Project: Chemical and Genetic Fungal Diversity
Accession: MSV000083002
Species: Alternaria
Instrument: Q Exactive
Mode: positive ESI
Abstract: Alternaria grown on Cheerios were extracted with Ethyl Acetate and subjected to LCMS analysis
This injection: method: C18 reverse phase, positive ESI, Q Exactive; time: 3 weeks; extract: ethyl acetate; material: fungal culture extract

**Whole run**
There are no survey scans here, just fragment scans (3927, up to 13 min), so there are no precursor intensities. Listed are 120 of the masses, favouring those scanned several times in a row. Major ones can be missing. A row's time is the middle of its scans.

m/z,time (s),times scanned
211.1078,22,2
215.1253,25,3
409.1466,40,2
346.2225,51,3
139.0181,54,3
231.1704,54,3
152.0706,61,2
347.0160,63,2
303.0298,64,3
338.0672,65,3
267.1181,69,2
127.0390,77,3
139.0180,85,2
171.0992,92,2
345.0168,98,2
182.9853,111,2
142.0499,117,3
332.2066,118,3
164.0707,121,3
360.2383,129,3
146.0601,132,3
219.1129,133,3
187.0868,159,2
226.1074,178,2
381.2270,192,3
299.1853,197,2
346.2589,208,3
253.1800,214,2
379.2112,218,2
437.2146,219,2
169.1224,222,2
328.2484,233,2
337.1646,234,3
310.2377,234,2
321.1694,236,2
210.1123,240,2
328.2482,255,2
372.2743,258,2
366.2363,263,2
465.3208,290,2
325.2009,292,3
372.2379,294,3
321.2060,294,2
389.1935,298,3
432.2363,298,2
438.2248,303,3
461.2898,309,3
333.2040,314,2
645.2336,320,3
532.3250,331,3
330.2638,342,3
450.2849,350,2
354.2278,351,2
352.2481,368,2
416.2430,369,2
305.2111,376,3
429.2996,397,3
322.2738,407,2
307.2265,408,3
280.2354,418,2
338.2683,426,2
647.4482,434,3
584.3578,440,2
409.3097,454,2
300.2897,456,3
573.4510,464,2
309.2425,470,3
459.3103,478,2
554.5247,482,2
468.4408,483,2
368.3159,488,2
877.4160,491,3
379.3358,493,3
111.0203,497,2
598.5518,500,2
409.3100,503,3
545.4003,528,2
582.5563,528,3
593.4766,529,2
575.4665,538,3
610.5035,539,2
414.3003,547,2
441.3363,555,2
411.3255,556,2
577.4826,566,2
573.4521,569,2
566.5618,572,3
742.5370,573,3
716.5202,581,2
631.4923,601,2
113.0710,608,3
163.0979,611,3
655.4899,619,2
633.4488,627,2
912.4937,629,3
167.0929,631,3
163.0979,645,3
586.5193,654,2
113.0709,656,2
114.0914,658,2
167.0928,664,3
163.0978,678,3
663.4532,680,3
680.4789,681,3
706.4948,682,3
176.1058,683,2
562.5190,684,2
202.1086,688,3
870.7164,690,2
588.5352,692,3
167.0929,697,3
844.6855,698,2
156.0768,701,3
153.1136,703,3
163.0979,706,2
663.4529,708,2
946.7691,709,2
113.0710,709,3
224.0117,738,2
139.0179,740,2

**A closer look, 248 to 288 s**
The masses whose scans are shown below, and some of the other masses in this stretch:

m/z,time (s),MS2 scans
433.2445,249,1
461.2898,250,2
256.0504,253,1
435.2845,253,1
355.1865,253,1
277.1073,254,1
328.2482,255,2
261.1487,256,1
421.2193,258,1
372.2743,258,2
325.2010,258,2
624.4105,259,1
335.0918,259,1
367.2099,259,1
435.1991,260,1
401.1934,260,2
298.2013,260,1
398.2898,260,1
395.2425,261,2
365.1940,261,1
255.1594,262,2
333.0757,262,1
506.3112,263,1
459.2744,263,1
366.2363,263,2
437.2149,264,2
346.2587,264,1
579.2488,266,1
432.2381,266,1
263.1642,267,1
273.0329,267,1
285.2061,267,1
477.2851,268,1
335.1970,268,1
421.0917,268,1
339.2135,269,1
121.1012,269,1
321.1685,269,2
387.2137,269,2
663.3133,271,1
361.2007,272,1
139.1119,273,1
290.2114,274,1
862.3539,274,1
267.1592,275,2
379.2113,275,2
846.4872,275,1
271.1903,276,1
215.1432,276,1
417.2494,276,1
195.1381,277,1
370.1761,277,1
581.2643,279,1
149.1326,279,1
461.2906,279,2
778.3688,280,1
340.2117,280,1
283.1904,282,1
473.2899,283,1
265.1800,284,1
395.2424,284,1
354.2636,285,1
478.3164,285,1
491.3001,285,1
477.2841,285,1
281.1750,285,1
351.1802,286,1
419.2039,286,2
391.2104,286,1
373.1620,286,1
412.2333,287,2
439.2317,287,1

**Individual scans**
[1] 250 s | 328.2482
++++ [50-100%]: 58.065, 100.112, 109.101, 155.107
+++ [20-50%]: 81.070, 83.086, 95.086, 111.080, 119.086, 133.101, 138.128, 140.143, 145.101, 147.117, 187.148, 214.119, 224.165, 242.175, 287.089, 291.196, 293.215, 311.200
The ion is C18H34NO4+.
Peak assignments:
  58.065 = C3H8N+
  81.070 = C6H9+
  83.086 = C6H11+
  95.086 = C7H11+
  100.112 = C6H14N+
  109.101 = C8H13+
  111.080 = C7H11O+
  119.086 = C9H11+
  138.128 = C9H16N+
  140.143 = C9H18N+
  145.101 = C11H13+
  155.107 = C9H15O2+
  224.165 = C13H22NO2+
  242.175 = C13H24NO3+ (C5H10O lost)

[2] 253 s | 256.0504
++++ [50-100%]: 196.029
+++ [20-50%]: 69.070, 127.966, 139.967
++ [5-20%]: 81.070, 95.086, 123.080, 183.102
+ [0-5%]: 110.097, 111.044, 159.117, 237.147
Best ion formula, uncertain: C9H16Cl2NO3+.
Peak assignments:
  69.070 = C5H9+
  81.070 = C6H9+
  95.086 = C7H11+
  110.097 = C7H12N+
  111.044 = C6H7O2+
  123.080 = C8H11O+
  127.966 = C2H4Cl2NO+
  139.967 = C3H4Cl2NO+
  196.029 = C7H12Cl2NO+ (C2H4O2 lost)
Chance of each structure for C9H15Cl2NO3 [M+H]+:
  methyl 2-[(2,2-dichloroacetyl)amino]-4-methylpentanoate, COC(=O)C(CC(C)C)NC(=O)C(Cl)Cl 0.20
  something else 0.80

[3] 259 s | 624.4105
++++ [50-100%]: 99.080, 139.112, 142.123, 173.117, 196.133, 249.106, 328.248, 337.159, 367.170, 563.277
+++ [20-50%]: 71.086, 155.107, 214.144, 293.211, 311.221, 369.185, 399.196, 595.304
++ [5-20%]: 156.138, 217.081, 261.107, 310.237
Fragments with one fitting formula: 173.117 C9H17O3+, 156.138 C9H18NO+, 155.107 C9H15O2+, 142.123 C8H16NO+, 139.112 C9H15O+, 99.080 C6H11O+, 71.086 C5H11+.

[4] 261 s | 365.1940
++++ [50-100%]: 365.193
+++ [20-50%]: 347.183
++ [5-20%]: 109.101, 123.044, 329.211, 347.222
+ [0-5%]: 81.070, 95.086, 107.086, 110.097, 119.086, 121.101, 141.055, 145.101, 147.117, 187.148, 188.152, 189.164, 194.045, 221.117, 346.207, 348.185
Likely formula C18H30O6 ([M+Na]+, ion C18H30NaO6+).
Peak assignments:
  81.070 = C6H9+
  95.086 = C7H11+
  107.086 = C8H11+
  109.101 = C8H13+
  119.086 = C9H11+
  123.044 = C7H7O2+
  141.055 = C7H9O3+
  145.101 = C11H13+
  187.148 = C14H19+
  189.164 = C14H21+
  221.117 = C13H17O3+
  347.183 = C18H28NaO5+ (H2O lost)
  365.193 = precursor

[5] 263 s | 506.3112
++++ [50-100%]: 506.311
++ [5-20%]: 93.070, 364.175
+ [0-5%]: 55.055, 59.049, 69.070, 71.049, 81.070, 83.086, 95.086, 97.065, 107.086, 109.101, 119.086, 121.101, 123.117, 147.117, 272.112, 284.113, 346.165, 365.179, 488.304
The ion is C28H44NO7+.
Peak assignments:
  55.055 = C4H7+
  59.049 = C3H7O+
  69.070 = C5H9+
  71.049 = C4H7O+
  81.070 = C6H9+
  83.086 = C6H11+
  93.070 = C7H9+
  95.086 = C7H11+
  97.065 = C6H9O+
  107.086 = C8H11+
  109.101 = C8H13+
  119.086 = C9H11+
  123.117 = C9H15+
  272.112 = C12H18NO6+
  284.113 = C13H18NO6+
  346.165 = C19H24NO5+
  364.175 = C19H26NO6+
  506.311 = precursor

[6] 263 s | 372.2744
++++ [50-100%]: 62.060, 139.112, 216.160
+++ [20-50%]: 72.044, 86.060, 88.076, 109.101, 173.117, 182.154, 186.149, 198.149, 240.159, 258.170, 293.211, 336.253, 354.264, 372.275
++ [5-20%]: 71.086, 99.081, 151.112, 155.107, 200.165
A weak lead: NAE 18:2;O3, C20H37NO5, [M+H]+.
Peak assignments:
  62.060 = C2H8NO+
  71.086 = C5H11+
  72.044 = C3H6NO+
  86.060 = C4H8NO+
  88.076 = C4H10NO+
  99.081 = C6H11O+
  109.101 = C8H13+
  139.112 = C9H15O+
  151.112 = C10H15O+
  155.107 = C9H15O2+
  173.117 = C9H17O3+
  182.154 = C11H20NO+
  186.149 = C10H20NO2+
  198.149 = C11H20NO2+
  200.165 = C11H22NO2+
  216.160 = C11H22NO3+
  240.159 = C13H22NO3+
  258.170 = C13H24NO4+
  293.211 = C18H29O3+
  336.253 = C20H34NO3+ (2 H2O lost)
  354.264 = C20H36NO4+ (H2O lost)
  372.275 = precursor

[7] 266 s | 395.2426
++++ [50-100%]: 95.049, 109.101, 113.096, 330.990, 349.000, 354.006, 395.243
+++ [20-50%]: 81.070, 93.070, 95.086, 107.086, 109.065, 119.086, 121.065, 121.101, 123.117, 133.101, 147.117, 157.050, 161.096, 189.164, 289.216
Likely formula C22H34O6 ([M+H]+, ion C22H35O6+).
Peak assignments:
  81.070 = C6H9+
  93.070 = C7H9+
  95.049 = C6H7O+
  95.086 = C7H11+
  107.086 = C8H11+
  109.065 = C7H9O+
  109.101 = C8H13+
  113.096 = C7H13O+
  119.086 = C9H11+
  121.065 = C8H9O+
  123.117 = C9H15+
  157.050 = C7H9O4+
  161.096 = C11H13O+
  189.164 = C14H21+
  289.216 = C19H29O2+
  395.243 = precursor

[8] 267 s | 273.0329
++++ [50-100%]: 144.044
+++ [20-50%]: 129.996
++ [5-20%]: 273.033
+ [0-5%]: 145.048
The ion is C13H9N2O3S+. Class: Indoles and derivatives.
Peak assignments:
  129.996 = C4H4NO2S+
  144.044 = C9H6NO+
  273.033 = precursor

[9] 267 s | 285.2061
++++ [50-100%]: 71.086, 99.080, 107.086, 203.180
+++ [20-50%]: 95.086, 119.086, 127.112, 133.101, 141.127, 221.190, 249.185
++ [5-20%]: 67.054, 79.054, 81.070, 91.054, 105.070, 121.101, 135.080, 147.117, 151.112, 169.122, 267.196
Likely formula C16H28O4 ([M+H]+, ion C16H29O4+).
Peak assignments:
  67.054 = C5H7+
  71.086 = C5H11+
  79.054 = C6H7+
  81.070 = C6H9+
  91.054 = C7H7+
  95.086 = C7H11+
  99.080 = C6H11O+
  105.070 = C8H9+
  107.086 = C8H11+
  119.086 = C9H11+
  127.112 = C8H15O+
  135.080 = C9H11O+
  141.127 = C9H17O+
  151.112 = C10H15O+
  169.122 = C10H17O2+
  203.180 = C15H23+
  221.190 = C15H25O+ (CH2O2 + H2O lost)
  249.185 = C16H25O2+ (2 H2O lost)
  267.196 = C16H27O3+ (H2O lost)

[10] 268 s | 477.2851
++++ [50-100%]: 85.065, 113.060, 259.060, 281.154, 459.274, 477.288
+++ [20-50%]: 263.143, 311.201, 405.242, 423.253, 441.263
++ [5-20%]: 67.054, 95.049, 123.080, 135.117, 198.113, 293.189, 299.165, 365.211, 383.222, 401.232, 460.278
Likely formula C27H40O7 ([M+H]+, ion C27H41O7+).
Peak assignments:
  67.054 = C5H7+
  85.065 = C5H9O+
  95.049 = C6H7O+
  113.060 = C6H9O2+
  123.080 = C8H11O+
  259.060 = C14H11O5+
  299.165 = C19H23O3+
  311.201 = C21H27O2+
  365.211 = C24H29O3+
  383.222 = C24H31O4+
  401.232 = C24H33O5+ (C3H8O2 lost)
  405.242 = C27H33O3+
  423.253 = C27H35O4+ (3 H2O lost)
  441.263 = C27H37O5+ (2 H2O lost)
  459.274 = C27H39O6+ (H2O lost)
  477.288 = precursor

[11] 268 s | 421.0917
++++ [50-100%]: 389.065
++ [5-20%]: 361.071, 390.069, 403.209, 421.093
Best ion formula, uncertain: C23H17O8+.
Peak assignments:
  361.071 = C21H13O6+ (C2H4O2 lost)
  389.065 = C22H13O7+ (CH4O lost)
  421.093 = precursor

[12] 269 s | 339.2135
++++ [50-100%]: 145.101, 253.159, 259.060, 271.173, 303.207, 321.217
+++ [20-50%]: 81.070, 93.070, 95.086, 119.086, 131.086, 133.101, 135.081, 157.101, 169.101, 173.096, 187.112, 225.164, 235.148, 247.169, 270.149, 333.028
Fragments with one fitting formula: 169.101 C13H13+, 157.101 C12H13+, 145.101 C11H13+, 135.081 C9H11O+, 131.086 C10H11+, 119.086 C9H11+, 95.086 C7H11+, 93.070 C7H9+, 81.070 C6H9+.

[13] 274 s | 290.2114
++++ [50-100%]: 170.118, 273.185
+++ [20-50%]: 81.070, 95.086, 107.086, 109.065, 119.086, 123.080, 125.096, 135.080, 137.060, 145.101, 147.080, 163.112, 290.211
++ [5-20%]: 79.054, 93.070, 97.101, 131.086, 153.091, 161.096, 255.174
The ion is C18H28NO2+.
Peak assignments:
  79.054 = C6H7+
  81.070 = C6H9+
  93.070 = C7H9+
  95.086 = C7H11+
  97.101 = C7H13+
  107.086 = C8H11+
  109.065 = C7H9O+
  119.086 = C9H11+
  123.080 = C8H11O+
  125.096 = C8H13O+
  131.086 = C10H11+
  135.080 = C9H11O+
  137.060 = C8H9O2+
  145.101 = C11H13+
  147.080 = C10H11O+
  153.091 = C9H13O2+
  161.096 = C11H13O+
  163.112 = C11H15O+
  170.118 = C9H16NO2+
  255.174 = C18H23O+ (H2O + NH3 lost)
  273.185 = C18H25O2+ (NH3 lost)
  290.211 = precursor

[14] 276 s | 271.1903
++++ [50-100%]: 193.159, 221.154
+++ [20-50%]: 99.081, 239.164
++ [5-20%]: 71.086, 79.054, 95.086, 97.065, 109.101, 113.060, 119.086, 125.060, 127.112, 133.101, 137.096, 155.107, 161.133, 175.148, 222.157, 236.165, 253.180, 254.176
Likely formula C15H26O4 ([M+H]+, ion C15H27O4+).
Peak assignments:
  71.086 = C5H11+
  79.054 = C6H7+
  95.086 = C7H11+
  97.065 = C6H9O+
  99.081 = C6H11O+
  109.101 = C8H13+
  113.060 = C6H9O2+
  119.086 = C9H11+
  125.060 = C7H9O2+
  127.112 = C8H15O+
  137.096 = C9H13O+
  155.107 = C9H15O2+
  161.133 = C12H17+
  175.148 = C13H19+
  193.159 = C13H21O+ (C2H6O3 lost)
  221.154 = C14H21O2+
  239.164 = C14H23O3+ (CH4O lost)
  253.180 = C15H25O3+ (H2O lost)

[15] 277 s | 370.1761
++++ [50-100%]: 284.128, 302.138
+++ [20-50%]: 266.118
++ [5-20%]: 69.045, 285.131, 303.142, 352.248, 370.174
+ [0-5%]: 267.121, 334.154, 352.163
Best ion formula, uncertain: C20H24N3O4+.
Peak assignments:
  69.045 = C3H5N2+
  266.118 = C17H16NO2+
  284.128 = C17H18NO3+ (C3H6N2O lost)
  302.138 = C17H20NO4+ (C3H4N2 lost)
  334.154 = C20H20N3O2+ (2 H2O lost)
  370.174 = precursor

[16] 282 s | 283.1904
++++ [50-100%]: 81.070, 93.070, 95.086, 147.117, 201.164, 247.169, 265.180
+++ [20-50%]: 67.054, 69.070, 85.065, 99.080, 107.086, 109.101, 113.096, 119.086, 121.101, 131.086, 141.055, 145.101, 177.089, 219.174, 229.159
The ion is C16H27O4+.
Peak assignments:
  67.054 = C5H7+
  69.070 = C5H9+
  81.070 = C6H9+
  85.065 = C5H9O+
  93.070 = C7H9+
  95.086 = C7H11+
  99.080 = C6H11O+
  107.086 = C8H11+
  109.101 = C8H13+
  113.096 = C7H13O+
  119.086 = C9H11+
  131.086 = C10H11+
  141.055 = C7H9O3+
  145.101 = C11H13+
  201.164 = C15H21+
  219.174 = C15H23O+ (CH2O2 + H2O lost)
  229.159 = C16H21O+ (3 H2O lost)
  247.169 = C16H23O2+ (2 H2O lost)
  265.180 = C16H25O3+ (H2O lost)

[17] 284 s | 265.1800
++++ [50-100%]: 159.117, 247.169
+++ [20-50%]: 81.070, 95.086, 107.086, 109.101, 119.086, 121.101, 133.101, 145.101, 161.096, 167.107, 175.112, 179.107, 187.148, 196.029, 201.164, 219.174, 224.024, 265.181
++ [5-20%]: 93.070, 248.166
The ion is C16H25O3+.
Peak assignments:
  81.070 = C6H9+
  93.070 = C7H9+
  95.086 = C7H11+
  107.086 = C8H11+
  109.101 = C8H13+
  119.086 = C9H11+
  145.101 = C11H13+
  159.117 = C12H15+
  161.096 = C11H13O+
  167.107 = C10H15O2+ (C6H10O lost)
  175.112 = C12H15O+ (C4H10O2 lost)
  179.107 = C11H15O2+ (C5H10O lost)
  187.148 = C14H19+ (C2H6O3 lost)
  201.164 = C15H21+ (CH2O2 + H2O lost)
  219.174 = C15H23O+ (CH2O2 lost)
  247.169 = C16H23O2+ (H2O lost)
  265.181 = precursor

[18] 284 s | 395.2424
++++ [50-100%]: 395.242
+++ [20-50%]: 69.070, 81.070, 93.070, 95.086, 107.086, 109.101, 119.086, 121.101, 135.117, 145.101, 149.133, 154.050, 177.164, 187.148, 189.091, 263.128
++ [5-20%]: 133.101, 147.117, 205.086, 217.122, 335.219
Likely formula C22H34O6 ([M+H]+, ion C22H35O6+).
Peak assignments:
  69.070 = C5H9+
  81.070 = C6H9+
  93.070 = C7H9+
  95.086 = C7H11+
  107.086 = C8H11+
  109.101 = C8H13+
  119.086 = C9H11+
  145.101 = C11H13+
  149.133 = C11H17+
  177.164 = C13H21+
  187.148 = C14H19+
  189.091 = C12H13O2+
  205.086 = C12H13O3+
  217.122 = C14H17O2+
  263.128 = C15H19O4+
  395.242 = precursor

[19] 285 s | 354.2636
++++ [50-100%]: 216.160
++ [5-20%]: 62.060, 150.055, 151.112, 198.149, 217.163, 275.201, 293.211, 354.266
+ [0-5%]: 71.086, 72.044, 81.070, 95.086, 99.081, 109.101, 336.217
The ion is C20H36NO4+.
Peak assignments:
  62.060 = C2H8NO+
  71.086 = C5H11+
  72.044 = C3H6NO+
  81.070 = C6H9+
  95.086 = C7H11+
  99.081 = C6H11O+
  109.101 = C8H13+
  150.055 = C8H8NO2+
  151.112 = C10H15O+
  198.149 = C11H20NO2+
  216.160 = C11H22NO3+
  275.201 = C18H27O2+
  293.211 = C18H29O3+ (C2H7NO lost)
  354.266 = precursor

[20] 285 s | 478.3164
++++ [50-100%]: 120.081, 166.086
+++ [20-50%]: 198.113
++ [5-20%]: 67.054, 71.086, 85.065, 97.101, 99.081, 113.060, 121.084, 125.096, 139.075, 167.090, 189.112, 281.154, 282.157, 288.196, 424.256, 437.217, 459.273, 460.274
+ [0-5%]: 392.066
Likely formula C27H43NO6 ([M+H]+, ion C27H44NO6+). A better scan would help confirm this.
Peak assignments:
  67.054 = C5H7+
  71.086 = C5H11+
  85.065 = C5H9O+
  97.101 = C7H13+
  99.081 = C6H11O+
  113.060 = C6H9O2+
  120.081 = C8H10N+
  125.096 = C8H13O+
  139.075 = C8H11O2+
  166.086 = C9H12NO2+
  189.112 = C9H17O4+
  198.113 = C10H16NO3+
  288.196 = C18H26NO2+

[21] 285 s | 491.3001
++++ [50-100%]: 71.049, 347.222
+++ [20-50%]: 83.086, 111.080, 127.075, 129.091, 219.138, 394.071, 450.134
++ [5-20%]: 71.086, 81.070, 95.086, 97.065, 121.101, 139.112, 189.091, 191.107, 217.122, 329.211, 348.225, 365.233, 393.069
Best ion formula, uncertain: C28H43O7+.
Peak assignments:
  71.049 = C4H7O+
  71.086 = C5H11+
  81.070 = C6H9+
  83.086 = C6H11+
  95.086 = C7H11+
  97.065 = C6H9O+
  111.080 = C7H11O+
  127.075 = C7H11O2+
  129.091 = C7H13O2+
  139.112 = C9H15O+
  189.091 = C12H13O2+
  191.107 = C12H15O2+
  217.122 = C14H17O2+
  219.138 = C14H19O2+
  329.211 = C21H29O3+
  347.222 = C21H31O4+
  365.233 = C21H33O5+

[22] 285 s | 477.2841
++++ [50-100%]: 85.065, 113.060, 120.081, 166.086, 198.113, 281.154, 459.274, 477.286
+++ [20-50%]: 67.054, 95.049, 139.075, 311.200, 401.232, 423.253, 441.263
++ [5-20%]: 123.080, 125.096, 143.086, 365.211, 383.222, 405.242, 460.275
Losses from the precursor: H2O to 459.274, 2 H2O to 441.263, 3 H2O to 423.253. Fragments with one fitting formula: 166.086 C9H12NO2+, 143.086 C11H11+, 139.075 C8H11O2+, 125.096 C8H13O+, 123.080 C8H11O+, 120.081 C8H10N+, 113.060 C6H9O2+, 95.049 C6H7O+, 85.065 C5H9O+, 67.054 C5H7+. Commonly read as 120.081 (phenylalanine immonium), though other structures fit.

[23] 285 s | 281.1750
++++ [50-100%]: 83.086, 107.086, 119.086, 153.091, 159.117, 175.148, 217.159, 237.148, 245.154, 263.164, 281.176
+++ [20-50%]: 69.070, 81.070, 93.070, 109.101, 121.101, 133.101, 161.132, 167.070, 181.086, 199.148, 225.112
Likely formula C16H24O4 ([M+H]+, ion C16H25O4+).
Peak assignments:
  69.070 = C5H9+
  81.070 = C6H9+
  83.086 = C6H11+
  93.070 = C7H9+
  107.086 = C8H11+
  109.101 = C8H13+
  119.086 = C9H11+
  153.091 = C9H13O2+
  159.117 = C12H15+
  161.132 = C12H17+
  167.070 = C9H11O3+
  175.148 = C13H19+
  181.086 = C10H13O3+
  199.148 = C15H19+
  217.159 = C15H21O+ (CH2O2 + H2O lost)
  225.112 = C12H17O4+ (C4H8 lost)
  237.148 = C14H21O3+ (C2H4O lost)
  245.154 = C16H21O2+ (2 H2O lost)
  263.164 = C16H23O3+ (H2O lost)
  281.176 = precursor
Chance of each structure for C16H24O4 [M+H]+:
  CC1CCCC=CC2CC(O)CC2C(O)C=CC(=O)O1 0.24
  C=C(CCC(C)=O)C1CC(CCCC2OC2C)C(=O)O1 0.06
  CC1CCC2C(C)C(=O)OC3CC4(C)CCC1C32OO4 0.04
  something else 0.66

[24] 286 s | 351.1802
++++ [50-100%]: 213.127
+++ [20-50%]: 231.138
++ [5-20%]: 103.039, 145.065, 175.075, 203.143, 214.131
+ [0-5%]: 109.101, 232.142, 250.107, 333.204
Likely formula C19H26O6 ([M+H]+, ion C19H27O6+).
Peak assignments:
  103.039 = C4H7O3+
  109.101 = C8H13+
  145.065 = C10H9O+
  175.075 = C11H11O2+
  203.143 = C14H19O+
  213.127 = C15H17O+
  231.138 = C15H19O2+

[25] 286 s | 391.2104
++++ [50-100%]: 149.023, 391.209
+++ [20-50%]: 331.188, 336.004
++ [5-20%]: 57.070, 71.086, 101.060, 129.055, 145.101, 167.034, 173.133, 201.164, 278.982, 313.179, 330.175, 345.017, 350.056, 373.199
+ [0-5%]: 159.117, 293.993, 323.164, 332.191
Best ion formula, uncertain: C20H32NaO6+.
Peak assignments:
  57.070 = C4H9+
  71.086 = C5H11+
  101.060 = C5H9O2+
  129.055 = C6H9O3+
  145.101 = C11H13+
  149.023 = C8H5O3+
  159.117 = C12H15+
  167.034 = C8H7O4+
  173.133 = C13H17+
  201.164 = C15H21+
  331.188 = C18H28NaO4+ (C2H4O2 lost)
  373.199 = C20H30NaO5+ (H2O lost)
  391.209 = precursor

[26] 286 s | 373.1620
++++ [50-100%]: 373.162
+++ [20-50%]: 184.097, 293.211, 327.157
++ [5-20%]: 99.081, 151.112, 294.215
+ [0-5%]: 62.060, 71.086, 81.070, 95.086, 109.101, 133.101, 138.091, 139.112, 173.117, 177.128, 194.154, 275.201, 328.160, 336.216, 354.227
Comes out with scan 24, and together they fit one molecule, C19H26O6, as [M+H]+ there and [M+Na]+ here. So this ion is probably C19H26NaO6+.

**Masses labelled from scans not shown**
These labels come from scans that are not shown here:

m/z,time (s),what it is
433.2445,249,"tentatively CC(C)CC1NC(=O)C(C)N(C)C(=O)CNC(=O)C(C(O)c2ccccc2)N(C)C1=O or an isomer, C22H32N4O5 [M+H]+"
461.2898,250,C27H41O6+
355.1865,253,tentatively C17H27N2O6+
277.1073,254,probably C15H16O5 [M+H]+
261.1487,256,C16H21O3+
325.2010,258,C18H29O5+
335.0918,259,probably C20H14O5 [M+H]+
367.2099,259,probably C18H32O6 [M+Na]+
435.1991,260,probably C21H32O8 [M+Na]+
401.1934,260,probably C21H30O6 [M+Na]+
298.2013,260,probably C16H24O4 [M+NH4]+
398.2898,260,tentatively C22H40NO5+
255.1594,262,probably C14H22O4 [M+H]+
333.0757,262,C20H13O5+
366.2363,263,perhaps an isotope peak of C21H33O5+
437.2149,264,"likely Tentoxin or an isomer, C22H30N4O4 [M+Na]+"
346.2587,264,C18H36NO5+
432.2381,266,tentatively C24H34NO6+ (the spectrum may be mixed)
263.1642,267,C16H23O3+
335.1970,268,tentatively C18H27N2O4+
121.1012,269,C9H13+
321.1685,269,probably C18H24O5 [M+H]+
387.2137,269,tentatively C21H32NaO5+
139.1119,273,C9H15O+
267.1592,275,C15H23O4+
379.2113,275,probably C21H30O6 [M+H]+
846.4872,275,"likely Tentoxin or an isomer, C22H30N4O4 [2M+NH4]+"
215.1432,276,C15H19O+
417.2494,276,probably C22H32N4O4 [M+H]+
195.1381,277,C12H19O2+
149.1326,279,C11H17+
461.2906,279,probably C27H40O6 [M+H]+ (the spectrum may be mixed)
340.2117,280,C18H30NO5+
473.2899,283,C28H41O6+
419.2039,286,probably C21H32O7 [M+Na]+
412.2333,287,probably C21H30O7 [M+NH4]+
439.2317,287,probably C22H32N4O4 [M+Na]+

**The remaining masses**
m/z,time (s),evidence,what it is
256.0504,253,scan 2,tentatively C9H16Cl2NO3+
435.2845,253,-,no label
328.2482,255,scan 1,C18H34NO4+
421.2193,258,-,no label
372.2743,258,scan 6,"tentatively NAE 18:2;O3, C20H37NO5 [M+H]+"
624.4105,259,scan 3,no label
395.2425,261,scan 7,probably C22H34O6 [M+H]+
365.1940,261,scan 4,probably C18H30O6 [M+Na]+
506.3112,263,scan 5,C28H44NO7+
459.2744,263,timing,probably [M+H-H2O]+ of the molecule that gives 477.2851 (C27H40O7)
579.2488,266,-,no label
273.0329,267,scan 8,C13H9N2O3S+
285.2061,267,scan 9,probably C16H28O4 [M+H]+
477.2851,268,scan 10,probably C27H40O7 [M+H]+
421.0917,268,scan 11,tentatively C23H17O8+
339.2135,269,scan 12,no label
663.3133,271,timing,probably [2M+Na]+ of the molecule that gives 321.1685 (C18H24O5)
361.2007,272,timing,probably [M+H-H2O]+ of the molecule that gives 379.2113 (C21H30O6)
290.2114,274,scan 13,C18H28NO2+
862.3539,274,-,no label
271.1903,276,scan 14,probably C15H26O4 [M+H]+
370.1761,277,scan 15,tentatively C20H24N3O4+
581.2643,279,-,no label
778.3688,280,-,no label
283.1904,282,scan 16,C16H27O4+
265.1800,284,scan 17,C16H25O3+
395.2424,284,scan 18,probably C22H34O6 [M+H]+
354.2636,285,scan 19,C20H36NO4+
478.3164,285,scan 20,probably C27H43NO6 [M+H]+
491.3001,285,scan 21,tentatively C28H43O7+
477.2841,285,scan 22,no label
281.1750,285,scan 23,probably C16H24O4 [M+H]+
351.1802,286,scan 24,probably C19H26O6 [M+H]+
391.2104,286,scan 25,tentatively C20H32NaO6+
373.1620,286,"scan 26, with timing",probably [M+Na]+ of the molecule that gives 351.1802 (C19H26O6)

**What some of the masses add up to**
- At 268 s, 2 masses probably come from one molecule, C27H40O7: 477.2851 [M+H]+ and 459.2744 [M+H-H2O]+.
- At 269 s, 2 masses probably come from one molecule, C18H24O5: 321.1685 [M+H]+ and 663.3133 [2M+Na]+.
- At 275 s, 2 masses probably come from one molecule, C21H30O6: 379.2113 [M+H]+ and 361.2007 [M+H-H2O]+.
- At 286 s, 2 masses probably come from one molecule, C19H26O6: 351.1802 [M+H]+ and 373.1620 [M+Na]+.